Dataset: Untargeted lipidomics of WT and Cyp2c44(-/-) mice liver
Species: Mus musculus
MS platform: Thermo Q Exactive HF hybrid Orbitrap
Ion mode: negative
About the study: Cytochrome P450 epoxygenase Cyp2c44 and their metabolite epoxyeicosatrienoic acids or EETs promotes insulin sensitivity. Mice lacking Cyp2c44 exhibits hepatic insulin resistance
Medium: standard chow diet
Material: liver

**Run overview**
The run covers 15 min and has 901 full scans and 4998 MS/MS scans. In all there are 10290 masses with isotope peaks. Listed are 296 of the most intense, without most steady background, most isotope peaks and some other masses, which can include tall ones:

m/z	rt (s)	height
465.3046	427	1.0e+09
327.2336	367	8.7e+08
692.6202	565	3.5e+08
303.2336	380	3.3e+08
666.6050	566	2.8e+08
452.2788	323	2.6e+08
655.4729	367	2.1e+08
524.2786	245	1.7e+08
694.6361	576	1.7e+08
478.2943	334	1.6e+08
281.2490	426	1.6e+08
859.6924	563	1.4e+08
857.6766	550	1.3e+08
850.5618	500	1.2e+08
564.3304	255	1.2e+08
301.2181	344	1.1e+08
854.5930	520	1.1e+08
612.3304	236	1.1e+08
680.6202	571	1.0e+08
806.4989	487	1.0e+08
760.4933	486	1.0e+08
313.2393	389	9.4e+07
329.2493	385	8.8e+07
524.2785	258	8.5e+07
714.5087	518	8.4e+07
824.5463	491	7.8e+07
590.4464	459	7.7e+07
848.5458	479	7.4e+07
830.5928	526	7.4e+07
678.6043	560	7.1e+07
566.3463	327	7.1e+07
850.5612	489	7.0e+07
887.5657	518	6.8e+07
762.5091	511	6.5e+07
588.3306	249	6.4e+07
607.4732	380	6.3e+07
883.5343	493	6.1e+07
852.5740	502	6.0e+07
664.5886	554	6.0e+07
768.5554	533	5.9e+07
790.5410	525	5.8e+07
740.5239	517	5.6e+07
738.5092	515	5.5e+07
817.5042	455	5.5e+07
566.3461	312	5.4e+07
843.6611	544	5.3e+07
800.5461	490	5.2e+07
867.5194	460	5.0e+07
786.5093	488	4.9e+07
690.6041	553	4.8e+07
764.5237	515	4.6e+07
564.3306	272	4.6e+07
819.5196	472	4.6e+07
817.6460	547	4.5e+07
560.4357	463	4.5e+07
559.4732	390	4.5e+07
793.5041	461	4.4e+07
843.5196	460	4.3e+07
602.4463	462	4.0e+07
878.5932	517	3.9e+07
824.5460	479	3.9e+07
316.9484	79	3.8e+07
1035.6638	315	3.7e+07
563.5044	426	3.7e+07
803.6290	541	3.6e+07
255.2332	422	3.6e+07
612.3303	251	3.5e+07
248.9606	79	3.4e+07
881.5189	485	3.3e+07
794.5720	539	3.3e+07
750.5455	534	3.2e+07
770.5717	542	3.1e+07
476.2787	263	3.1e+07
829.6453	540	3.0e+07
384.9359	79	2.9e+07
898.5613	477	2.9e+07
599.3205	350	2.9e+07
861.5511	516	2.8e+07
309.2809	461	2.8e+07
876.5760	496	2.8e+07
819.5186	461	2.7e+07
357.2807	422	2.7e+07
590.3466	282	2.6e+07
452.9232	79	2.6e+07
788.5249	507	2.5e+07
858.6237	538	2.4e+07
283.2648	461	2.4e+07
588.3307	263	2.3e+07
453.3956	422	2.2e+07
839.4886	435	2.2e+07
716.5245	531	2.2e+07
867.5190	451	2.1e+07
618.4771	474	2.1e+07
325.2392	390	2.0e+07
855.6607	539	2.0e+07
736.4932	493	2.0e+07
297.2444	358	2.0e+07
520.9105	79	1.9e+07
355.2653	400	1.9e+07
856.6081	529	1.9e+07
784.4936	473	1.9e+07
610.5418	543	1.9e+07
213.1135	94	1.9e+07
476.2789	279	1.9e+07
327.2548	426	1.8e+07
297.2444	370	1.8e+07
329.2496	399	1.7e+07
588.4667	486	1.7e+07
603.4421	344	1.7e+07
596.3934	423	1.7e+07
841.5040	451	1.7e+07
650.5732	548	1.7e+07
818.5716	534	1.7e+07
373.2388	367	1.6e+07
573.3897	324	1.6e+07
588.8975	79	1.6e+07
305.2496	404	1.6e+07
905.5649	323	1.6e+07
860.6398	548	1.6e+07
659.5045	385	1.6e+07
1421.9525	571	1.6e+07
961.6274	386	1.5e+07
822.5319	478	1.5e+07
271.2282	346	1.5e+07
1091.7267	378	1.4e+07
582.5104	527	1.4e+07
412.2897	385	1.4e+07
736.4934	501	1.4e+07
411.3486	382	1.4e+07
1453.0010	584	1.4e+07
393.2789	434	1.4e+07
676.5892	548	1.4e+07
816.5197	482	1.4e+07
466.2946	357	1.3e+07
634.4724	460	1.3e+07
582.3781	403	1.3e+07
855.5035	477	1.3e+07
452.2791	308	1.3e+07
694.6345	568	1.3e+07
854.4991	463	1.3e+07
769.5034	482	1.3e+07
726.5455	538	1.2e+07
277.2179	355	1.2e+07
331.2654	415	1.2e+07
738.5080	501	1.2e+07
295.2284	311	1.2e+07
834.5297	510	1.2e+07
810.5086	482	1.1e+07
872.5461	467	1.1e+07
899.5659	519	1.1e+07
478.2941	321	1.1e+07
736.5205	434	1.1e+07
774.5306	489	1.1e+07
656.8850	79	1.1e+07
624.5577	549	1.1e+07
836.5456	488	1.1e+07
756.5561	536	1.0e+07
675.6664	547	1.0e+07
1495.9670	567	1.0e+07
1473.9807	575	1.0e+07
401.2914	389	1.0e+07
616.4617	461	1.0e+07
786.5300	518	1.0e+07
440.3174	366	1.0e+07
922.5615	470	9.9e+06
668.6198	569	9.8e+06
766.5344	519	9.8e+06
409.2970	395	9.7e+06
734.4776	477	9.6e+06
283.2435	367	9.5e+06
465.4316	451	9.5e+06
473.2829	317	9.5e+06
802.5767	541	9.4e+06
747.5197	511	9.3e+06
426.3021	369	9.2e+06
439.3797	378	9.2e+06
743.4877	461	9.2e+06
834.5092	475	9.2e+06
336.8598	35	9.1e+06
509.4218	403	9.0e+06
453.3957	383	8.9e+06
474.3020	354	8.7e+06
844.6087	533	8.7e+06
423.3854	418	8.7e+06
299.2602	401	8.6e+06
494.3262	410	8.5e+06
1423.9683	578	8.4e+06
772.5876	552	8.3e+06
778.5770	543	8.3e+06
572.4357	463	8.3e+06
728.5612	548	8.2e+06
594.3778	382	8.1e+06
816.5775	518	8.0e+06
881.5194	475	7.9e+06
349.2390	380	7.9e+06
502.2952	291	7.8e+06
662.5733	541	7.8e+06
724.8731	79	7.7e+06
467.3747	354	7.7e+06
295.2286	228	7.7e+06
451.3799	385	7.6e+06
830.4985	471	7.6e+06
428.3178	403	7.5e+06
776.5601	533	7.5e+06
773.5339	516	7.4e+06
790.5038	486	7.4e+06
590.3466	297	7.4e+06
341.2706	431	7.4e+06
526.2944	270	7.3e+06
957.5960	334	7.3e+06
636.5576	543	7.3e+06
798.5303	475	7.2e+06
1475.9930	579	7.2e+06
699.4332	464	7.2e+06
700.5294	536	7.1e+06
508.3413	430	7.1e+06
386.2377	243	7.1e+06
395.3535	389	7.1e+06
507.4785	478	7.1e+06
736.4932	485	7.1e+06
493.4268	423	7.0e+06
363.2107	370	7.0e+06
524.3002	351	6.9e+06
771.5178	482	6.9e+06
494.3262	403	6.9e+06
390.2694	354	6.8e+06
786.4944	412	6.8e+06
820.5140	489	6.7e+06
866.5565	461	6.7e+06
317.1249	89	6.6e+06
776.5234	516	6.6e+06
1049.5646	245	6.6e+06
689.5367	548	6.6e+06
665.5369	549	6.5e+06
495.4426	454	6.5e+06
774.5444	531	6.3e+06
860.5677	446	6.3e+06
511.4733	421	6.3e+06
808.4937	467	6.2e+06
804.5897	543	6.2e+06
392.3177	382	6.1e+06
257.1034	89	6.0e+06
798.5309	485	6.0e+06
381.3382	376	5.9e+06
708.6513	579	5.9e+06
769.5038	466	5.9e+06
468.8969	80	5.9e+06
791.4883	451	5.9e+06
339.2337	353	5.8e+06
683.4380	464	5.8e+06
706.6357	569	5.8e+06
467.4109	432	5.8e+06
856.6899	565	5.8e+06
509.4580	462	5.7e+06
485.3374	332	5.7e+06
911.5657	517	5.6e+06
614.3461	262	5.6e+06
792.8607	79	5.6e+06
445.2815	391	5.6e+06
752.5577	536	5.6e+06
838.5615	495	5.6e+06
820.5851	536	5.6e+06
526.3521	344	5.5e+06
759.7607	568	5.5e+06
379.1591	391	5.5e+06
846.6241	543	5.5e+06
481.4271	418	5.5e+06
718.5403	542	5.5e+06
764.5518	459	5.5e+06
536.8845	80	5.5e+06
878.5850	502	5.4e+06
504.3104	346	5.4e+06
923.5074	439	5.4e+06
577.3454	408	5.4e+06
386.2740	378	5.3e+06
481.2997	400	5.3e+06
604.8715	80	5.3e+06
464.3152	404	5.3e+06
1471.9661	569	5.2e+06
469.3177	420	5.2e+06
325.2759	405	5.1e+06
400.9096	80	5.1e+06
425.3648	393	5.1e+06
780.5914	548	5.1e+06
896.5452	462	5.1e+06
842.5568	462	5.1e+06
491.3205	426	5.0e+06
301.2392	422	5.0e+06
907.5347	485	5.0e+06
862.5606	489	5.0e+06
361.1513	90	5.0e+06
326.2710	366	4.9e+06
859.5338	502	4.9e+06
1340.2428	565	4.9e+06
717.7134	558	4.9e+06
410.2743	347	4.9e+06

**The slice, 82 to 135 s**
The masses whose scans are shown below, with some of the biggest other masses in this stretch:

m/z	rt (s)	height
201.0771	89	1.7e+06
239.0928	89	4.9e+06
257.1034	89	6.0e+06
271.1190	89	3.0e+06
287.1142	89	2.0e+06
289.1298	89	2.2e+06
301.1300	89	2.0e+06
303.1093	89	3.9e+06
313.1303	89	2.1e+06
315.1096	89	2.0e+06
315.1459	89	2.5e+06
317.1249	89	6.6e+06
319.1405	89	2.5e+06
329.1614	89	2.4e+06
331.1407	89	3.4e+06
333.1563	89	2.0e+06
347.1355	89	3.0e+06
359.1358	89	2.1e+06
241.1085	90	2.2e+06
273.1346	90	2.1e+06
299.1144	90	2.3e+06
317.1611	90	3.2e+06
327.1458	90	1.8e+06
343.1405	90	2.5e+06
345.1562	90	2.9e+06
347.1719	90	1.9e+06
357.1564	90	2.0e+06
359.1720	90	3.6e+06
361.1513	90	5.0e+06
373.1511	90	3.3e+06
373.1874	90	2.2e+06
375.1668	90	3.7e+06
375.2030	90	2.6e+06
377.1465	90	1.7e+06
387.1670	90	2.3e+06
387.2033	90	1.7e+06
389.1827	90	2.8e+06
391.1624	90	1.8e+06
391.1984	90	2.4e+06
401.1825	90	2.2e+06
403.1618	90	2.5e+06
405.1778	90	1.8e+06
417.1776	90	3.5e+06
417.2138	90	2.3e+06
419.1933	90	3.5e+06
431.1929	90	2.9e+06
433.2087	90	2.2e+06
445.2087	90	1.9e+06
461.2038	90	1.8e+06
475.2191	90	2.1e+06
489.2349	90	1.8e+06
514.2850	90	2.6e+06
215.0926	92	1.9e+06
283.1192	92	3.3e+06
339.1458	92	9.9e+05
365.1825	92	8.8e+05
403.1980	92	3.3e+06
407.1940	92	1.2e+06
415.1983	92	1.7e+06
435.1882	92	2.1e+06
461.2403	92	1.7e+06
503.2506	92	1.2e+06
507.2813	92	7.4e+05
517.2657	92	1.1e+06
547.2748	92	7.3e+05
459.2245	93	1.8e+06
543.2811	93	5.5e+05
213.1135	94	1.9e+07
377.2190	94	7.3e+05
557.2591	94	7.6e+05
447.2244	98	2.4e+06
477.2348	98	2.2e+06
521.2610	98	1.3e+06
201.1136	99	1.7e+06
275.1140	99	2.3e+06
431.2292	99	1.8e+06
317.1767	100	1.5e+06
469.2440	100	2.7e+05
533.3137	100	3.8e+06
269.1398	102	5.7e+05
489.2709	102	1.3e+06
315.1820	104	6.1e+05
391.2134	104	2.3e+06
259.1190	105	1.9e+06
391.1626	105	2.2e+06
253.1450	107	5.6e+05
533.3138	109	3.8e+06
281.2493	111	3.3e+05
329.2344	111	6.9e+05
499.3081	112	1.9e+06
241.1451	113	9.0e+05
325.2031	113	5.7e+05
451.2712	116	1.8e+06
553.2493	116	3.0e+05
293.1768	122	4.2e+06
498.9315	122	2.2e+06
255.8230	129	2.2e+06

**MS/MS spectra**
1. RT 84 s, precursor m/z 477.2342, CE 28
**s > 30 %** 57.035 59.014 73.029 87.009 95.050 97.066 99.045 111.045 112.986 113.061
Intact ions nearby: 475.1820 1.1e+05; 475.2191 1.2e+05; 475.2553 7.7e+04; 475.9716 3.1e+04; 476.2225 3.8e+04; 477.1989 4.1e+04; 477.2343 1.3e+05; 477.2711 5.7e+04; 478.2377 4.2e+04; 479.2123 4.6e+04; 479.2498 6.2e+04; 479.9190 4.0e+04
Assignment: Ion formula probably C22H37O11-. Estimated probability 0.57.
Peak assignments: m/z 57.035 C3H5O- | m/z 59.014 C2H3O2- | m/z 73.029 C3H5O2- | m/z 87.009 C3H3O3- | m/z 95.050 C6H7O- | m/z 97.066 C6H9O- | m/z 99.045 C5H7O2- | m/z 111.045 C6H7O2- | m/z 113.061 C6H9O2-

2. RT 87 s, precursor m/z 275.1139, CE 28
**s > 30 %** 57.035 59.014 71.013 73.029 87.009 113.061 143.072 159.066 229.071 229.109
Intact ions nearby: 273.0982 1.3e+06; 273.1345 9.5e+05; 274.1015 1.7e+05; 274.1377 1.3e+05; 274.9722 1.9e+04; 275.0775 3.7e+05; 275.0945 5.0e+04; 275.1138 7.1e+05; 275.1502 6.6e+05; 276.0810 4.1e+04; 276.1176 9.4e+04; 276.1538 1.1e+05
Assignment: Ion formula C12H19O7-; adduct and structure open. Estimated probability 0.99.
Peak assignments: m/z 57.035 C3H5O- | m/z 59.014 C2H3O2- | m/z 71.013 C3H3O2- | m/z 73.029 C3H5O2- | m/z 87.009 C3H3O3- | m/z 113.061 C6H9O2- | m/z 143.072 C7H11O3- | m/z 159.066 C7H11O4- | m/z 229.071 C10H13O6- (C2H6O lost) | m/z 229.109 C11H17O5- (CH2O2 lost)

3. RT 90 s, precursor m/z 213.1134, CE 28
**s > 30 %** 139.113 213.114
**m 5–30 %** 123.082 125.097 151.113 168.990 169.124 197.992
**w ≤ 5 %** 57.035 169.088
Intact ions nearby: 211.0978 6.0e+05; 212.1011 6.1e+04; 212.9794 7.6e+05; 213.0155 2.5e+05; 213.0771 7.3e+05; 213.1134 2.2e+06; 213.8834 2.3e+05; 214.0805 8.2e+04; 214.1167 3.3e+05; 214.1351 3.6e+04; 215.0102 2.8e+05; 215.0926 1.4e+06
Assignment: Ion formula C11H17O4-; adduct and structure open. Estimated probability 1.00.
Peak assignments: m/z 57.035 C3H5O- | m/z 123.082 C8H11O- (C3H6O3 lost) | m/z 125.097 C8H13O- (C3H4O3 lost) | m/z 139.113 C9H15O- (C2H2O3 lost) | m/z 151.113 C10H15O- (CH2O3 lost) | m/z 169.088 C9H13O3- (C2H4O lost) | m/z 169.124 C10H17O2- (CO2 lost) | m/z 213.114 C11H17O4- precursor

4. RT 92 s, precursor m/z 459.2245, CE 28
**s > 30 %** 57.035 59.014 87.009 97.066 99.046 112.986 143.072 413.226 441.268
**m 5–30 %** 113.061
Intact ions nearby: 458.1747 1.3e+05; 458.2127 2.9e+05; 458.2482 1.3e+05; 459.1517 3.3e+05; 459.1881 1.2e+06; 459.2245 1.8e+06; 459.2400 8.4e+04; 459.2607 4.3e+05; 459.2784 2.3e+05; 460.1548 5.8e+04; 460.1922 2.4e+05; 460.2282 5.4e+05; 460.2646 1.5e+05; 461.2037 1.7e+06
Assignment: Ion formula C22H35O10-; adduct and structure open. Estimated probability 0.93.
Peak assignments: m/z 57.035 C3H5O- | m/z 59.014 C2H3O2- | m/z 87.009 C3H3O3- | m/z 97.066 C6H9O- | m/z 99.046 C5H7O2- | m/z 113.061 C6H9O2- | m/z 143.072 C7H11O3-

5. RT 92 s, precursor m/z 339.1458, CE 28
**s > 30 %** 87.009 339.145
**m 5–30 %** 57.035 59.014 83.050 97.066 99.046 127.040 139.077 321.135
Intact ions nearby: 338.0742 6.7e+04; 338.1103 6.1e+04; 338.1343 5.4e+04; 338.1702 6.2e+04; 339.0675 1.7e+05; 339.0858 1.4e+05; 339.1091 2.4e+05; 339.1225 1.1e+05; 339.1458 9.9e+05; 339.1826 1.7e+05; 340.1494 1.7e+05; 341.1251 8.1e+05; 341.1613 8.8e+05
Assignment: Ion formula C17H23O7-; adduct and structure open. Estimated probability 0.98.
Peak assignments: m/z 57.035 C3H5O- | m/z 59.014 C2H3O2- | m/z 83.050 C5H7O- | m/z 87.009 C3H3O3- | m/z 97.066 C6H9O- | m/z 99.046 C5H7O2- | m/z 127.040 C6H7O3- | m/z 139.077 C8H11O2- | m/z 321.135 C17H21O6- (H2O lost) | m/z 339.145 C17H23O7- precursor

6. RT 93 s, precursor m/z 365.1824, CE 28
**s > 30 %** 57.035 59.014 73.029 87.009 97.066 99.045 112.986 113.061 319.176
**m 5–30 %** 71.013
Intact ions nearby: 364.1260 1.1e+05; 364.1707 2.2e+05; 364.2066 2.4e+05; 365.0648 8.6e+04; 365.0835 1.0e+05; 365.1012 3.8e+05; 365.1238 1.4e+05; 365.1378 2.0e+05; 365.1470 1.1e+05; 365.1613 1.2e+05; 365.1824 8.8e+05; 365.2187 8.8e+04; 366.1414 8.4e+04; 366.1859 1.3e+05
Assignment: Ion formula C16H29O9-; adduct and structure open. Estimated probability 0.99.
Peak assignments: m/z 57.035 C3H5O- | m/z 59.014 C2H3O2- | m/z 71.013 C3H3O2- | m/z 73.029 C3H5O2- | m/z 87.009 C3H3O3- | m/z 97.066 C6H9O- | m/z 99.045 C5H7O2- | m/z 113.061 C6H9O2- | m/z 319.176 C15H27O7- (CH2O2 lost)

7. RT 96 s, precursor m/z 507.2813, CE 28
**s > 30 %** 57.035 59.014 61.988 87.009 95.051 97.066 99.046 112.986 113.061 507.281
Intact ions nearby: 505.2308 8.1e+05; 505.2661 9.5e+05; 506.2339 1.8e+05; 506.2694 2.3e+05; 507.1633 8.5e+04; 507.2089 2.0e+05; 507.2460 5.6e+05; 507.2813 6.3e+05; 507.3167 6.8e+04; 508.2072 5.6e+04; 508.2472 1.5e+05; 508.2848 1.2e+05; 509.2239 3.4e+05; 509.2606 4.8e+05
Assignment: Ion formula probably C24H43O11-. Another ion of the same compound would help confirm this. Estimated probability 0.50. The spectrum may be mixed.
Peak assignments: m/z 57.035 C3H5O- | m/z 59.014 C2H3O2- | m/z 87.009 C3H3O3- | m/z 95.051 C6H7O- | m/z 97.066 C6H9O- | m/z 99.046 C5H7O2- | m/z 113.061 C6H9O2- | m/z 507.281 C24H43O11- precursor

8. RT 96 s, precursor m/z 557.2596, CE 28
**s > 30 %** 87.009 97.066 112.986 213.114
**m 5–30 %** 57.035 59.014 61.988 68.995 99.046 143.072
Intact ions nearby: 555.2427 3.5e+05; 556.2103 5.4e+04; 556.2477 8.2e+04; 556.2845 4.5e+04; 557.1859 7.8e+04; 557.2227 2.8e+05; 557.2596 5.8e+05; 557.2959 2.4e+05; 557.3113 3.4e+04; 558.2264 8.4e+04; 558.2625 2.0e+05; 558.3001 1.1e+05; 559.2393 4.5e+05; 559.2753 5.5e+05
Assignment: Ion formula C25H42NaO12-; adduct and structure open. Another ion of the same compound would help confirm this. Estimated probability 0.96.
Peak assignments: m/z 57.035 C3H5O- | m/z 59.014 C2H3O2- | m/z 68.995 CH2NaO2- | m/z 87.009 C3H3O3- | m/z 97.066 C6H9O- | m/z 99.046 C5H7O2- | m/z 112.986 C2H2NaO4- | m/z 143.072 C7H11O3- | m/z 213.114 C11H17O4-

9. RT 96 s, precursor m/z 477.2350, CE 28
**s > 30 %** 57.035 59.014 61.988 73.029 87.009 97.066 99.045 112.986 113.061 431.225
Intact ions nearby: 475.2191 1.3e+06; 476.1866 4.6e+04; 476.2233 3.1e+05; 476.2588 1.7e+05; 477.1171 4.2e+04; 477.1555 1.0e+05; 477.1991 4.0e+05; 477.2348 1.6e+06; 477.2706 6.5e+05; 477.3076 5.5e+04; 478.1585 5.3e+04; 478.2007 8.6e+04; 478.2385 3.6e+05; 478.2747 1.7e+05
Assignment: Ion formula C22H37O11-; adduct and structure open. Estimated probability 1.00.
Peak assignments: m/z 57.035 C3H5O- | m/z 59.014 C2H3O2- | m/z 73.029 C3H5O2- | m/z 87.009 C3H3O3- | m/z 97.066 C6H9O- | m/z 99.045 C5H7O2- | m/z 113.061 C6H9O2-

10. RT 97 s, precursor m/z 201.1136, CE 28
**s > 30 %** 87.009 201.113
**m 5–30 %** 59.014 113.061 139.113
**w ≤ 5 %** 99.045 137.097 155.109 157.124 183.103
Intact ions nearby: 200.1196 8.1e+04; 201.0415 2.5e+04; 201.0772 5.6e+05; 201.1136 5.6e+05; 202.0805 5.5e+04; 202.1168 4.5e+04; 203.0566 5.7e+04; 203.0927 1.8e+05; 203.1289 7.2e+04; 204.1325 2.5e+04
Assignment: Ion formula C10H17O4-; adduct and structure open. Estimated probability 1.00.
Peak assignments: m/z 59.014 C2H3O2- | m/z 87.009 C3H3O3- | m/z 99.045 C5H7O2- | m/z 113.061 C6H9O2- (C4H8O2 lost) | m/z 137.097 C9H13O- (CH2O2 + H2O lost) | m/z 139.113 C9H15O- (CH2O3 lost) | m/z 155.109 C9H15O2- (CH2O2 lost) | m/z 157.124 C9H17O2- (CO2 lost) | m/z 183.103 C10H15O3- (H2O lost) | m/z 201.113 C10H17O4- precursor

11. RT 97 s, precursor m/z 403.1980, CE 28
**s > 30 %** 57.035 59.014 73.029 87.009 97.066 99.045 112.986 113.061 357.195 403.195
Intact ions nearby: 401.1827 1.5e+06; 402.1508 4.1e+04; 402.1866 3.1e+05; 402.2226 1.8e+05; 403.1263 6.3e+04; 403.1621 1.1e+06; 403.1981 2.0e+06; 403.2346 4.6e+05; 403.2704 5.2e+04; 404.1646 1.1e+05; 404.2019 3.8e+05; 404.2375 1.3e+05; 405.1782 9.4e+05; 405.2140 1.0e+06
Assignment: Small ions: 113.061 C6H9O2-, 99.045 C5H7O2-, 97.066 C6H9O-, 87.009 C3H3O3-, 59.014 C2H3O2-, 57.035 C3H5O-. Formula candidates: C20H27N4O5- 0.10. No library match.

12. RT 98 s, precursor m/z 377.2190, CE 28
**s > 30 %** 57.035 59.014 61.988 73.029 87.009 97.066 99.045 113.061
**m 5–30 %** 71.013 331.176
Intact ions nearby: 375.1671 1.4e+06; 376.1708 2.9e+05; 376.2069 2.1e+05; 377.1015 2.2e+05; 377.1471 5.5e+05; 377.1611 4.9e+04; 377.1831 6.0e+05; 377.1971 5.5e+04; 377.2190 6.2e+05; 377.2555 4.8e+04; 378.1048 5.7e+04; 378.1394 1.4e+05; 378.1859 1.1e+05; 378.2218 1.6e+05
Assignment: Ion formula probably C18H33O8-. Estimated probability 0.80. The spectrum may be mixed.
Peak assignments: m/z 57.035 C3H5O- | m/z 59.014 C2H3O2- | m/z 71.013 C3H3O2- | m/z 73.029 C3H5O2- | m/z 87.009 C3H3O3- | m/z 97.066 C6H9O- | m/z 99.045 C5H7O2- | m/z 113.061 C6H9O2- | m/z 331.176 C16H27O7- (C2H6O lost)

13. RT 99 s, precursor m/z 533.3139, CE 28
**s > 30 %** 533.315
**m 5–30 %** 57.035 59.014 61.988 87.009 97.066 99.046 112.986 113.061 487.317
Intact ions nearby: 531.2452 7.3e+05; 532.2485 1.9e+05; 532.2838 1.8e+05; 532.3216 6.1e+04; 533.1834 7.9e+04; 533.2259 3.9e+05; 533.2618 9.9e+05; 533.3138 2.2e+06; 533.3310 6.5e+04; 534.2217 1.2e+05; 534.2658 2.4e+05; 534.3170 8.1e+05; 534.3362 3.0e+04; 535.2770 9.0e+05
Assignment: Small ions: 113.061 C6H9O2-, 99.046 C5H7O2-, 97.066 C6H9O-, 87.009 C3H3O3-, 59.014 C2H3O2-, 57.035 C3H5O-. No confident formula. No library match.

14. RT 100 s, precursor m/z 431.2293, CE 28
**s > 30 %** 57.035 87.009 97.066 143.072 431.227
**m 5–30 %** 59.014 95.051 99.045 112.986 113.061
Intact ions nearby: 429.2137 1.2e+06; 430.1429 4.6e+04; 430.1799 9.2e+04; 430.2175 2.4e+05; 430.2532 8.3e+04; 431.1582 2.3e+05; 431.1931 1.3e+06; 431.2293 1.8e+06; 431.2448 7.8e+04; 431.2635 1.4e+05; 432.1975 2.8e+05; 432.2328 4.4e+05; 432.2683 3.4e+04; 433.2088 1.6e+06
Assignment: Ion formula probably C21H35O9-. Estimated probability 0.72.
Peak assignments: m/z 57.035 C3H5O- | m/z 59.014 C2H3O2- | m/z 87.009 C3H3O3- | m/z 95.051 C6H7O- | m/z 97.066 C6H9O- | m/z 99.045 C5H7O2- | m/z 113.061 C6H9O2- | m/z 143.072 C7H11O3- | m/z 431.227 C21H35O9- precursor

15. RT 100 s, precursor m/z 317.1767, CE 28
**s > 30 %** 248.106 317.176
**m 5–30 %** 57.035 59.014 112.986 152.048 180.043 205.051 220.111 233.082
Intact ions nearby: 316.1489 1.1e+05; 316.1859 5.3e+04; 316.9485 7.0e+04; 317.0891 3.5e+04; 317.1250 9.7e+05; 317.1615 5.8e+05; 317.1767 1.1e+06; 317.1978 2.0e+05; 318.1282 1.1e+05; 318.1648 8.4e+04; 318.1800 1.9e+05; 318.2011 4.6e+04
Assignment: Ion C19H25O4-, likely [M-H]- of C19H26O4; structure open. Estimated probability 0.99.
Peak assignments: m/z 57.035 C3H5O- | m/z 59.014 C2H3O2- | m/z 152.048 C8H8O3-• | m/z 180.043 C9H8O4-• | m/z 205.051 C11H9O4- | m/z 220.111 C13H16O3-• | m/z 233.082 C13H13O4- (C6H12 lost) | m/z 248.106 C14H16O4-• | m/z 317.176 C19H25O4- precursor
Chance of each structure for C19H26O4 [M-H]-: Cohulupone, CC(C)=CCC1(CC=C(C)C)C(=O)C(=O)C(C(=O)C(C)C)C1=O (0.49) | none of these (0.51)

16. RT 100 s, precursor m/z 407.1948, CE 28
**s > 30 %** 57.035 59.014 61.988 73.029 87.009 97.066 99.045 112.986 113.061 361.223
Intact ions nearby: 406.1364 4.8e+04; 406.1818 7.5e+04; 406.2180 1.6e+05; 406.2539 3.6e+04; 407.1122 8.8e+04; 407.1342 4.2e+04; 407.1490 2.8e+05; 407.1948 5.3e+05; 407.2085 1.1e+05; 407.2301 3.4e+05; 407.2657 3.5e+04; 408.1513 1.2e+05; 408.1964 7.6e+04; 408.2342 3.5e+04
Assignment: Small ions: 113.061 C6H9O2-, 99.045 C5H7O2-, 97.066 C6H9O-, 87.009 C3H3O3-, 59.014 C2H3O2-, 57.035 C3H5O-. No confident formula. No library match. The spectrum may be mixed.

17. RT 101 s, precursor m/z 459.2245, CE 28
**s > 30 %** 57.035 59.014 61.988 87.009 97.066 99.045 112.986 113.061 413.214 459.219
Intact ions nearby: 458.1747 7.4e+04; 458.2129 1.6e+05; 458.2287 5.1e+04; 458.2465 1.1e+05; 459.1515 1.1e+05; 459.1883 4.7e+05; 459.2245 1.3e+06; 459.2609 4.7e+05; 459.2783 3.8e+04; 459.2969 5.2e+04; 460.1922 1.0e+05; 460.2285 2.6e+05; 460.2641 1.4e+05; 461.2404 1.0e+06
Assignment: Ion formula C22H35O10-; adduct and structure open. Estimated probability 0.93.
Peak assignments: m/z 57.035 C3H5O- | m/z 59.014 C2H3O2- | m/z 87.009 C3H3O3- | m/z 97.066 C6H9O- | m/z 99.045 C5H7O2- | m/z 113.061 C6H9O2- | m/z 459.219 C22H35O10- precursor

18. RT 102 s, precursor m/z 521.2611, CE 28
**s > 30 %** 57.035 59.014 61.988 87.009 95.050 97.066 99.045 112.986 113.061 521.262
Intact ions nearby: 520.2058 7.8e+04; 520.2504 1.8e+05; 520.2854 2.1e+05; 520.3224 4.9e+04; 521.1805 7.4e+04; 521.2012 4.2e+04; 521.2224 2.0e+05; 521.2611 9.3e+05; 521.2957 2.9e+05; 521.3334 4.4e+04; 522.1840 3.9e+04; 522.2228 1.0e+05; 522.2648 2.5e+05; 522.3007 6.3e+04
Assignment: Ion formula probably C24H41O12-. Another ion of the same compound would help confirm this. Estimated probability 0.63.
Peak assignments: m/z 57.035 C3H5O- | m/z 59.014 C2H3O2- | m/z 87.009 C3H3O3- | m/z 95.050 C6H7O- | m/z 97.066 C6H9O- | m/z 99.045 C5H7O2- | m/z 113.061 C6H9O2- | m/z 521.262 C24H41O12- precursor

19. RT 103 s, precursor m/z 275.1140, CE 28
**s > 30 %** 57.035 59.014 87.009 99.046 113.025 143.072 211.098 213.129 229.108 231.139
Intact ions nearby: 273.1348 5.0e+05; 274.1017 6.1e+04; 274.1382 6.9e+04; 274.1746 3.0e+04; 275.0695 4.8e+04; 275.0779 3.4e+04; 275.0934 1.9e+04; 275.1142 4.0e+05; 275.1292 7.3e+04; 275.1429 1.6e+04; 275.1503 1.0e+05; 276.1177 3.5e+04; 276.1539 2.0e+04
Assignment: Ion formula C12H19O7-; adduct and structure open. Estimated probability 1.00.
Peak assignments: m/z 57.035 C3H5O- | m/z 59.014 C2H3O2- | m/z 87.009 C3H3O3- | m/z 99.046 C5H7O2- | m/z 113.025 C5H5O3- | m/z 143.072 C7H11O3- | m/z 211.098 C11H15O4- (CH2O2 + H2O lost) | m/z 229.108 C11H17O5- (CH2O2 lost)

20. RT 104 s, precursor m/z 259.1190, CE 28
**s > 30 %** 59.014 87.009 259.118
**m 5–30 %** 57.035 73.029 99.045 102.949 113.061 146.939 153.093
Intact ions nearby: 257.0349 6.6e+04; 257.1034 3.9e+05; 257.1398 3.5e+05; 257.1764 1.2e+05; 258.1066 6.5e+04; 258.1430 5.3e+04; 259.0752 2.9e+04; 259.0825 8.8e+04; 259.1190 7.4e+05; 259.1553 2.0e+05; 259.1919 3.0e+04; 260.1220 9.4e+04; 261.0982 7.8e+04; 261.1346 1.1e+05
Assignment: Ion formula C12H19O6-; adduct and structure open. Estimated probability 0.99.
Peak assignments: m/z 57.035 C3H5O- | m/z 59.014 C2H3O2- | m/z 73.029 C3H5O2- | m/z 87.009 C3H3O3- | m/z 99.045 C5H7O2- | m/z 113.061 C6H9O2- | m/z 153.093 C9H13O2- | m/z 259.118 C12H19O6- precursor

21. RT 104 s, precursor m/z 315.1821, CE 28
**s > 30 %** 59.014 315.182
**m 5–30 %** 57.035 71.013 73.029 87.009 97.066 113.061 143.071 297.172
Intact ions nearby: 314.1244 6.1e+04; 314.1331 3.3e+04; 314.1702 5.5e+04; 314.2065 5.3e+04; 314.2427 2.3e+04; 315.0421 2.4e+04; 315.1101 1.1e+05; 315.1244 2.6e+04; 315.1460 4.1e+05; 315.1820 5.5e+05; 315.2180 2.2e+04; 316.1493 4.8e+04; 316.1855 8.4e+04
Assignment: Ion formula C16H27O6-; adduct and structure open. Estimated probability 0.96.
Peak assignments: m/z 57.035 C3H5O- | m/z 59.014 C2H3O2- | m/z 71.013 C3H3O2- | m/z 73.029 C3H5O2- | m/z 87.009 C3H3O3- | m/z 97.066 C6H9O- | m/z 113.061 C6H9O2- | m/z 143.071 C7H11O3- | m/z 297.172 C16H25O5- (H2O lost) | m/z 315.182 C16H27O6- precursor

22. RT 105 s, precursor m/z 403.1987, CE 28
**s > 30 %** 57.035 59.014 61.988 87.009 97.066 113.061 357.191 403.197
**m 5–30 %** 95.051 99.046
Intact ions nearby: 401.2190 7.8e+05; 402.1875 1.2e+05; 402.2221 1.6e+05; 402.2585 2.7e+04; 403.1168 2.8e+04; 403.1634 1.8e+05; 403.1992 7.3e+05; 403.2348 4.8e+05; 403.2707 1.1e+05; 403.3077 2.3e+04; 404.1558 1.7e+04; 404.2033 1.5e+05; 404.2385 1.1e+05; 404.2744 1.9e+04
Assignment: Ion formula probably C19H31O9-. Estimated probability 0.81. The spectrum may be mixed.
Peak assignments: m/z 57.035 C3H5O- | m/z 59.014 C2H3O2- | m/z 87.009 C3H3O3- | m/z 95.051 C6H7O- | m/z 97.066 C6H9O- | m/z 99.046 C5H7O2- | m/z 113.061 C6H9O2- | m/z 403.197 C19H31O9- precursor

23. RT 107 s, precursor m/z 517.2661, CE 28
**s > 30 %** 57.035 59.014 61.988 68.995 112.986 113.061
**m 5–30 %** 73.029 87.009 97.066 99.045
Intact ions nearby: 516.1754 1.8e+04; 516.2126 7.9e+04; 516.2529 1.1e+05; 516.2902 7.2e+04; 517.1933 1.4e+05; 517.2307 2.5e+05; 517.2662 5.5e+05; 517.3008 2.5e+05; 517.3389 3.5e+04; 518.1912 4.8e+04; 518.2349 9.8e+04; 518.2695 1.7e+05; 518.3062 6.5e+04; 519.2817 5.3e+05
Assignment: Ion formula probably C25H41O11-. The spectrum may be mixed.

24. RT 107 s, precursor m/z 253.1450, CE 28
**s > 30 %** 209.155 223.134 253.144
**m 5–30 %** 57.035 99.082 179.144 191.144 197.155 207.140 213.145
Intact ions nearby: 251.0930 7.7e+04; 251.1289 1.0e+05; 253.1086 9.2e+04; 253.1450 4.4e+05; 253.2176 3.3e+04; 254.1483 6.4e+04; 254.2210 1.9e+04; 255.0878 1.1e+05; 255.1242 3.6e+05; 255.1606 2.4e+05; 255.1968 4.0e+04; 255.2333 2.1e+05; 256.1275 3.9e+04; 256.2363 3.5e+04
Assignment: Ion formula C14H21O4-; adduct and structure open. Estimated probability 1.00.
Peak assignments: m/z 57.035 C3H5O- | m/z 99.082 C6H11O- | m/z 179.144 C12H19O- (C2H2O3 lost) | m/z 191.144 C13H19O- (CH2O3 lost) | m/z 197.155 C12H21O2- (C2O2 lost) | m/z 207.140 C13H19O2- (CH2O2 lost) | m/z 209.155 C13H21O2- (CO2 lost) | m/z 223.134 C13H19O3- (CH2O lost) | m/z 253.144 C14H21O4- precursor

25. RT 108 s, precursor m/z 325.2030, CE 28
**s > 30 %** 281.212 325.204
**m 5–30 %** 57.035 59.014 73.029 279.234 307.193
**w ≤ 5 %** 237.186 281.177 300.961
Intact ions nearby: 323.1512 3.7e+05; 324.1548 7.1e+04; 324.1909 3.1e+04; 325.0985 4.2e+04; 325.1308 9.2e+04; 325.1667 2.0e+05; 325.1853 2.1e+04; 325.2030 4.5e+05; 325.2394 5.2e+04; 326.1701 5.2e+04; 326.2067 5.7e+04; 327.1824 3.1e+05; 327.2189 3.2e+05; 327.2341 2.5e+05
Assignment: Ion C18H29O5-, likely [M-H]- of C18H30O5; structure open. Estimated probability 0.88.
Peak assignments: m/z 57.035 C3H5O- | m/z 59.014 C2H3O2- | m/z 73.029 C3H5O2- | m/z 237.186 C15H25O2- (C3H4O3 lost) | m/z 281.177 C16H25O4- (C2H4O lost) | m/z 281.212 C17H29O3- (CO2 lost) | m/z 307.193 C18H27O4- (H2O lost) | m/z 325.204 C18H29O5- precursor

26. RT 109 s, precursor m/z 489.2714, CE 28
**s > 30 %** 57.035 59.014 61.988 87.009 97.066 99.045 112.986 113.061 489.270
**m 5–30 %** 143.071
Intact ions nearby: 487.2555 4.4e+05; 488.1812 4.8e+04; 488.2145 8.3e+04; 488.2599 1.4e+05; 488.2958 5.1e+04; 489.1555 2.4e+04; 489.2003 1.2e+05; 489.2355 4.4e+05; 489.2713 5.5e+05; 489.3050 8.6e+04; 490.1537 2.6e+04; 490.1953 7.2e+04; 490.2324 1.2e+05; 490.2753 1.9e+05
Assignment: Ion formula probably C24H41O10-. Estimated probability 0.82. The spectrum may be mixed.
Peak assignments: m/z 57.035 C3H5O- | m/z 59.014 C2H3O2- | m/z 87.009 C3H3O3- | m/z 97.066 C6H9O- | m/z 99.045 C5H7O2- | m/z 113.061 C6H9O2- | m/z 143.071 C7H11O3- | m/z 489.270 C24H41O10- precursor

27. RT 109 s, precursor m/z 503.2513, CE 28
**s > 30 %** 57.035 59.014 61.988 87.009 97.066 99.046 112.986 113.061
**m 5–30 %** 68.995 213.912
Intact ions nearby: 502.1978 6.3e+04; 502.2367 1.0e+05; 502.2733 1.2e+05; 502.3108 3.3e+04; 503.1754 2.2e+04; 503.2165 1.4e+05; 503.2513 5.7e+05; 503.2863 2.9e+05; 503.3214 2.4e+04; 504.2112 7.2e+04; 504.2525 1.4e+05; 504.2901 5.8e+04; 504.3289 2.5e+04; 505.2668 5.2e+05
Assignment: Ion formula probably C24H39O11-. Another ion of the same compound would help confirm this. Estimated probability 0.51.
Peak assignments: m/z 57.035 C3H5O- | m/z 59.014 C2H3O2- | m/z 87.009 C3H3O3- | m/z 97.066 C6H9O- | m/z 99.046 C5H7O2- | m/z 113.061 C6H9O2-

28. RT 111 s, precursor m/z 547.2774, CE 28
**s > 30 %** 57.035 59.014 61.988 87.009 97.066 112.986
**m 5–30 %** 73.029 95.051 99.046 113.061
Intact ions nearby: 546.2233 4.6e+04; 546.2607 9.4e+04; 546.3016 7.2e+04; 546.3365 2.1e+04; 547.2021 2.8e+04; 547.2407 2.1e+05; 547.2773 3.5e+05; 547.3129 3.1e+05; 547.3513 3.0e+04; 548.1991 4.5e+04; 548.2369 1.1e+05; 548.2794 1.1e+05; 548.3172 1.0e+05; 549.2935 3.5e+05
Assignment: Small ions: 113.061 C6H9O2-, 99.046 C5H7O2-, 97.066 C6H9O-, 95.051 C6H7O-, 87.009 C3H3O3-, 59.014 C2H3O2-, 57.035 C3H5O-. No confident formula. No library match. The spectrum may be mixed.

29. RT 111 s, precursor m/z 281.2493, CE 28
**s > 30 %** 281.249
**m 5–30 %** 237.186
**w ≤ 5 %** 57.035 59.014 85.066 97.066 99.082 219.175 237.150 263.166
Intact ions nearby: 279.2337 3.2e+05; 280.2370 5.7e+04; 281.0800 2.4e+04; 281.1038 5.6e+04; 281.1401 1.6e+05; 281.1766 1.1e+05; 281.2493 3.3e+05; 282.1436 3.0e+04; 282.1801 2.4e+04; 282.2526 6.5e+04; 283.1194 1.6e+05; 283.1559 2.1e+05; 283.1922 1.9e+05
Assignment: Ion formula C18H33O2-; adduct and structure open. Estimated probability 0.96.
Peak assignments: m/z 57.035 C3H5O- | m/z 59.014 C2H3O2- | m/z 85.066 C5H9O- | m/z 97.066 C6H9O- | m/z 99.082 C6H11O- | m/z 219.175 C15H23O- | m/z 237.186 C15H25O2- (C3H8 lost) | m/z 281.249 C18H33O2- precursor

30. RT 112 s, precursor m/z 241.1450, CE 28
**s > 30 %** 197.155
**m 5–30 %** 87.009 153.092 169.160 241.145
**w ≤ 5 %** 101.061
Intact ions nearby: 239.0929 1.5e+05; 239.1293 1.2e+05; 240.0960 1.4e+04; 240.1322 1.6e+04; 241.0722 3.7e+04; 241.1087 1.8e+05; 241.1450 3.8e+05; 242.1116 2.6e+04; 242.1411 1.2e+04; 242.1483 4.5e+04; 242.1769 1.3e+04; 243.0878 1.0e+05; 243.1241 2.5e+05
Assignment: Ion C13H21O4-, likely [M-H]- of C13H22O4; structure open. Estimated probability 0.97.
Peak assignments: m/z 87.009 C3H3O3- | m/z 101.061 C5H9O2- | m/z 153.092 C9H13O2- (C4H8O2 lost) | m/z 169.160 C11H21O- (C2O3 lost) | m/z 197.155 C12H21O2- (CO2 lost) | m/z 241.145 C13H21O4- precursor

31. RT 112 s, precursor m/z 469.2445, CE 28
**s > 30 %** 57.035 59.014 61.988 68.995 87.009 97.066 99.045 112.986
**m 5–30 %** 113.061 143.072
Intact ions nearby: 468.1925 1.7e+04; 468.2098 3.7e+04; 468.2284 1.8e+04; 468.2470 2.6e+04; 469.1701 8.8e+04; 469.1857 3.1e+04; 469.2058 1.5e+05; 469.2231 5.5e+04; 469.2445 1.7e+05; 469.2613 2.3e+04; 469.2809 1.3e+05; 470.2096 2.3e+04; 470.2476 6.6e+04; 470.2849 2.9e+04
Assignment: Small ions: 143.072 C7H11O3-, 113.061 C6H9O2-, 99.045 C5H7O2-, 97.066 C6H9O-, 87.009 C3H3O3-, 59.014 C2H3O2-, 57.035 C3H5O-. No confident formula. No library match. The spectrum may be mixed.

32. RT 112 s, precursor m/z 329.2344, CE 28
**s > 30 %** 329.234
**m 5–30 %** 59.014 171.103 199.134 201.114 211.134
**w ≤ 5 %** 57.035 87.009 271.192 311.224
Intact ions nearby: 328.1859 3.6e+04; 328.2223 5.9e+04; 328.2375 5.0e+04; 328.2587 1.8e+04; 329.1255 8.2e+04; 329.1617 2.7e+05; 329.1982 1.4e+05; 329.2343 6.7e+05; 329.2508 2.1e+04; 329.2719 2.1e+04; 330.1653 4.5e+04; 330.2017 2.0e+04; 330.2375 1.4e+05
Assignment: Ion C18H33O5-, likely [M-H]- of C18H34O5; structure open. Estimated probability 0.76.
Peak assignments: m/z 57.035 C3H5O- | m/z 59.014 C2H3O2- | m/z 87.009 C3H3O3- | m/z 171.103 C9H15O3- | m/z 199.134 C11H19O3- | m/z 201.114 C10H17O4- | m/z 211.134 C12H19O3- | m/z 271.192 C15H27O4- (C3H6O lost) | m/z 311.224 C18H31O4- (H2O lost) | m/z 329.234 C18H33O5- precursor

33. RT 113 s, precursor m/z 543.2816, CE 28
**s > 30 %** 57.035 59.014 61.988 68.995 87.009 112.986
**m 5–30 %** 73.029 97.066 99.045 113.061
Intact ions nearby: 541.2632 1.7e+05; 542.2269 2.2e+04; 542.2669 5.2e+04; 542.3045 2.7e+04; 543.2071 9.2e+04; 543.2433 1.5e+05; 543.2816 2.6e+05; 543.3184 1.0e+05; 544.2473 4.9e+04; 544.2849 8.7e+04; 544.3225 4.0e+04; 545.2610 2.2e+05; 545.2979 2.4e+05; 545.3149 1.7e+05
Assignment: Ion formula probably C27H43O11-. The spectrum may be mixed.

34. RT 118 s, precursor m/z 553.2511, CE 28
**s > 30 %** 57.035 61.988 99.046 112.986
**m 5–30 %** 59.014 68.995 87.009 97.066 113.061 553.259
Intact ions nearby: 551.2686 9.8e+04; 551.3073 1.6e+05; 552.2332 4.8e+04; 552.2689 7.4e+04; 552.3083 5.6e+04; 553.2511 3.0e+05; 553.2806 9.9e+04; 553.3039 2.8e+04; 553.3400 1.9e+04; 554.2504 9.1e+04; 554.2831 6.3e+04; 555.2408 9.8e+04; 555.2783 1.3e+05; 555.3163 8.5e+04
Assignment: Small ions: 113.061 C6H9O2-, 99.046 C5H7O2-, 97.066 C6H9O-, 87.009 C3H3O3-, 59.014 C2H3O2-, 57.035 C3H5O-. No confident formula. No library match.

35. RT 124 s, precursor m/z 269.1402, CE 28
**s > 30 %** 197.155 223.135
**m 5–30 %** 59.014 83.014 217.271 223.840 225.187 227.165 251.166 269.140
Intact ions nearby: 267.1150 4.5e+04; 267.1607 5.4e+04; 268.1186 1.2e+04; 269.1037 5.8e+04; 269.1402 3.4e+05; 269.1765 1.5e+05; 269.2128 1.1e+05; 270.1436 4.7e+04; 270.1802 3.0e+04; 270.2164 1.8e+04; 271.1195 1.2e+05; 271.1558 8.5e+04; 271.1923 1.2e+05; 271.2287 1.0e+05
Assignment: Ion formula C14H21O5-; adduct and structure open. Another ion of the same compound would help confirm this. Estimated probability 0.98.
Peak assignments: m/z 59.014 C2H3O2- | m/z 83.014 C4H3O2- | m/z 197.155 C12H21O2- (C2O3 lost) | m/z 223.135 C13H19O3- (CH2O2 lost) | m/z 269.140 C14H21O5- precursor

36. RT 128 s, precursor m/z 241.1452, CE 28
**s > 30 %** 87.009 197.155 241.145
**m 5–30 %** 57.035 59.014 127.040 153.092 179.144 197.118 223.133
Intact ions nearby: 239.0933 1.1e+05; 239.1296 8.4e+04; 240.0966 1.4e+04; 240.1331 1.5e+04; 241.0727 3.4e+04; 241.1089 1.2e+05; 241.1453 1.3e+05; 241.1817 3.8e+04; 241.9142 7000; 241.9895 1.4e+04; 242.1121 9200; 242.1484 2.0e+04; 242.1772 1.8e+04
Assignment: Ion formula C13H21O4-; adduct and structure open. Estimated probability 0.94.
Peak assignments: m/z 57.035 C3H5O- | m/z 59.014 C2H3O2- | m/z 87.009 C3H3O3- | m/z 127.040 C6H7O3- | m/z 153.092 C9H13O2- (C4H8O2 lost) | m/z 179.144 C12H19O- (CH2O3 lost) | m/z 197.118 C11H17O3- (C2H4O lost) | m/z 197.155 C12H21O2- (CO2 lost) | m/z 241.145 C13H21O4- precursor

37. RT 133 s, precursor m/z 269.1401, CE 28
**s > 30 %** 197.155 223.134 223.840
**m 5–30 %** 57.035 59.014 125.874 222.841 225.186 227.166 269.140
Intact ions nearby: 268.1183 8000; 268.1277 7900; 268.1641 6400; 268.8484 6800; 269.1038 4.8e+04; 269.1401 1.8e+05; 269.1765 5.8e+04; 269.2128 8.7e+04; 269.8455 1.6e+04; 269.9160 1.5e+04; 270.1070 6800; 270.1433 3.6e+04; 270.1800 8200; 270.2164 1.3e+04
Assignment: Ion formula C14H21O5-; adduct and structure open. Another ion of the same compound would help confirm this. Estimated probability 0.98.
Peak assignments: m/z 57.035 C3H5O- | m/z 59.014 C2H3O2- | m/z 197.155 C12H21O2- (C2O3 lost) | m/z 223.134 C13H19O3- (CH2O2 lost) | m/z 269.140 C14H21O5- precursor

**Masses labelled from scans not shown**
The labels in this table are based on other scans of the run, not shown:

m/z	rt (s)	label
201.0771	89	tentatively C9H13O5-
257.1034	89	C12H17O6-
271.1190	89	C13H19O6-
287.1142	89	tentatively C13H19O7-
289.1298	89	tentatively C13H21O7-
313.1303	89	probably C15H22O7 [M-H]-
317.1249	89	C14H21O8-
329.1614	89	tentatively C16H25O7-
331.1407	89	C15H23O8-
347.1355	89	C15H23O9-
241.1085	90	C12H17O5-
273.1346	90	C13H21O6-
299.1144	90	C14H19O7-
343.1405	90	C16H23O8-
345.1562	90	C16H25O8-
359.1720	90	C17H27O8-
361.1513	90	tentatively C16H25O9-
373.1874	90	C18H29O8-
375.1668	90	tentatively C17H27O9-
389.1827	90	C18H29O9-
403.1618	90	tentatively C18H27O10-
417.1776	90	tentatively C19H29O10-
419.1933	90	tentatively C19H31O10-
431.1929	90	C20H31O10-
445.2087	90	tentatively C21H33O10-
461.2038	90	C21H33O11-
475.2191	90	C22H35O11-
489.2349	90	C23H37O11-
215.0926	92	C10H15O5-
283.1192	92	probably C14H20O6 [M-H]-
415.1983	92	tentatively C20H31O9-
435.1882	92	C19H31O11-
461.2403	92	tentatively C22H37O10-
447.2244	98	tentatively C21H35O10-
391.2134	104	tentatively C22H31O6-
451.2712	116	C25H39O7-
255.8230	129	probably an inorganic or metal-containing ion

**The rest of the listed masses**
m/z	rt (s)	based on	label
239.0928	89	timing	probably [M-H-H2O]- of the molecule that gives 257.1034 (C12H18O6)
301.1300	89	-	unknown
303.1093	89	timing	probably [M+HCOO]- of the molecule that gives 257.1034 (C12H18O6)
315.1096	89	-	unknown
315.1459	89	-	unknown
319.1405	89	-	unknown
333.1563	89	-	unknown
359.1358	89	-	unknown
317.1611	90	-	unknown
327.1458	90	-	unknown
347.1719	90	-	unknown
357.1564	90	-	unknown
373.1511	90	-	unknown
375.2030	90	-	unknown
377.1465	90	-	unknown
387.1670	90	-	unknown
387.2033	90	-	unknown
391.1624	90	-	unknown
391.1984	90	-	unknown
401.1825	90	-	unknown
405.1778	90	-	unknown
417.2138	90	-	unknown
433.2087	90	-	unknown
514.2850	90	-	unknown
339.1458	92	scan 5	C17H23O7-
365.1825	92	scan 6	C16H29O9-
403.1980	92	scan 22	tentatively C19H31O9- (the spectrum may be mixed)
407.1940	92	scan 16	unknown
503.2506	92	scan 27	tentatively C24H39O11-
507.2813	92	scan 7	tentatively C24H43O11- (the spectrum may be mixed)
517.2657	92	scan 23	tentatively C25H41O11- (the spectrum may be mixed)
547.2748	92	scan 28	unknown
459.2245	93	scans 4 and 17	C22H35O10-
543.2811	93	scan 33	tentatively C27H43O11- (the spectrum may be mixed)
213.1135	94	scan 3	C11H17O4-
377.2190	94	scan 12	tentatively C18H33O8- (the spectrum may be mixed)
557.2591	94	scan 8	probably C25H42NaO12-
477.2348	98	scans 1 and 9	tentatively C22H37O11-
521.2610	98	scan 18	tentatively C24H41O12-
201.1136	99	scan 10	C10H17O4-
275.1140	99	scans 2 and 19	C12H19O7-
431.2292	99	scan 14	tentatively C21H35O9-
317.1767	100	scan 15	probably C19H26O4 [M-H]-
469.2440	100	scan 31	unknown
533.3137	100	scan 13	unknown
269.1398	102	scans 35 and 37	probably C14H21O5-
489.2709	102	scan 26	tentatively C24H41O10- (the spectrum may be mixed)
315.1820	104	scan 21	C16H27O6-
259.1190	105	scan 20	C12H19O6-
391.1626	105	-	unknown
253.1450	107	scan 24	C14H21O4-
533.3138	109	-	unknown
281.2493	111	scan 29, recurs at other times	C18H33O2- (perhaps background, or a peak's tail)
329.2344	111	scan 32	probably C18H34O5 [M-H]-
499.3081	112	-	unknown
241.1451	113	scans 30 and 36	probably C13H22O4 [M-H]-
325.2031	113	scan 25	probably C18H30O5 [M-H]-
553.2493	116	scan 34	unknown
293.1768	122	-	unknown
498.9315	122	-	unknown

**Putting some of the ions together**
- At 89 s, 3 masses probably come from one molecule, C12H18O6: 257.1034 [M-H]-, 303.1093 [M+HCOO]- and 239.0928 [M-H-H2O]-.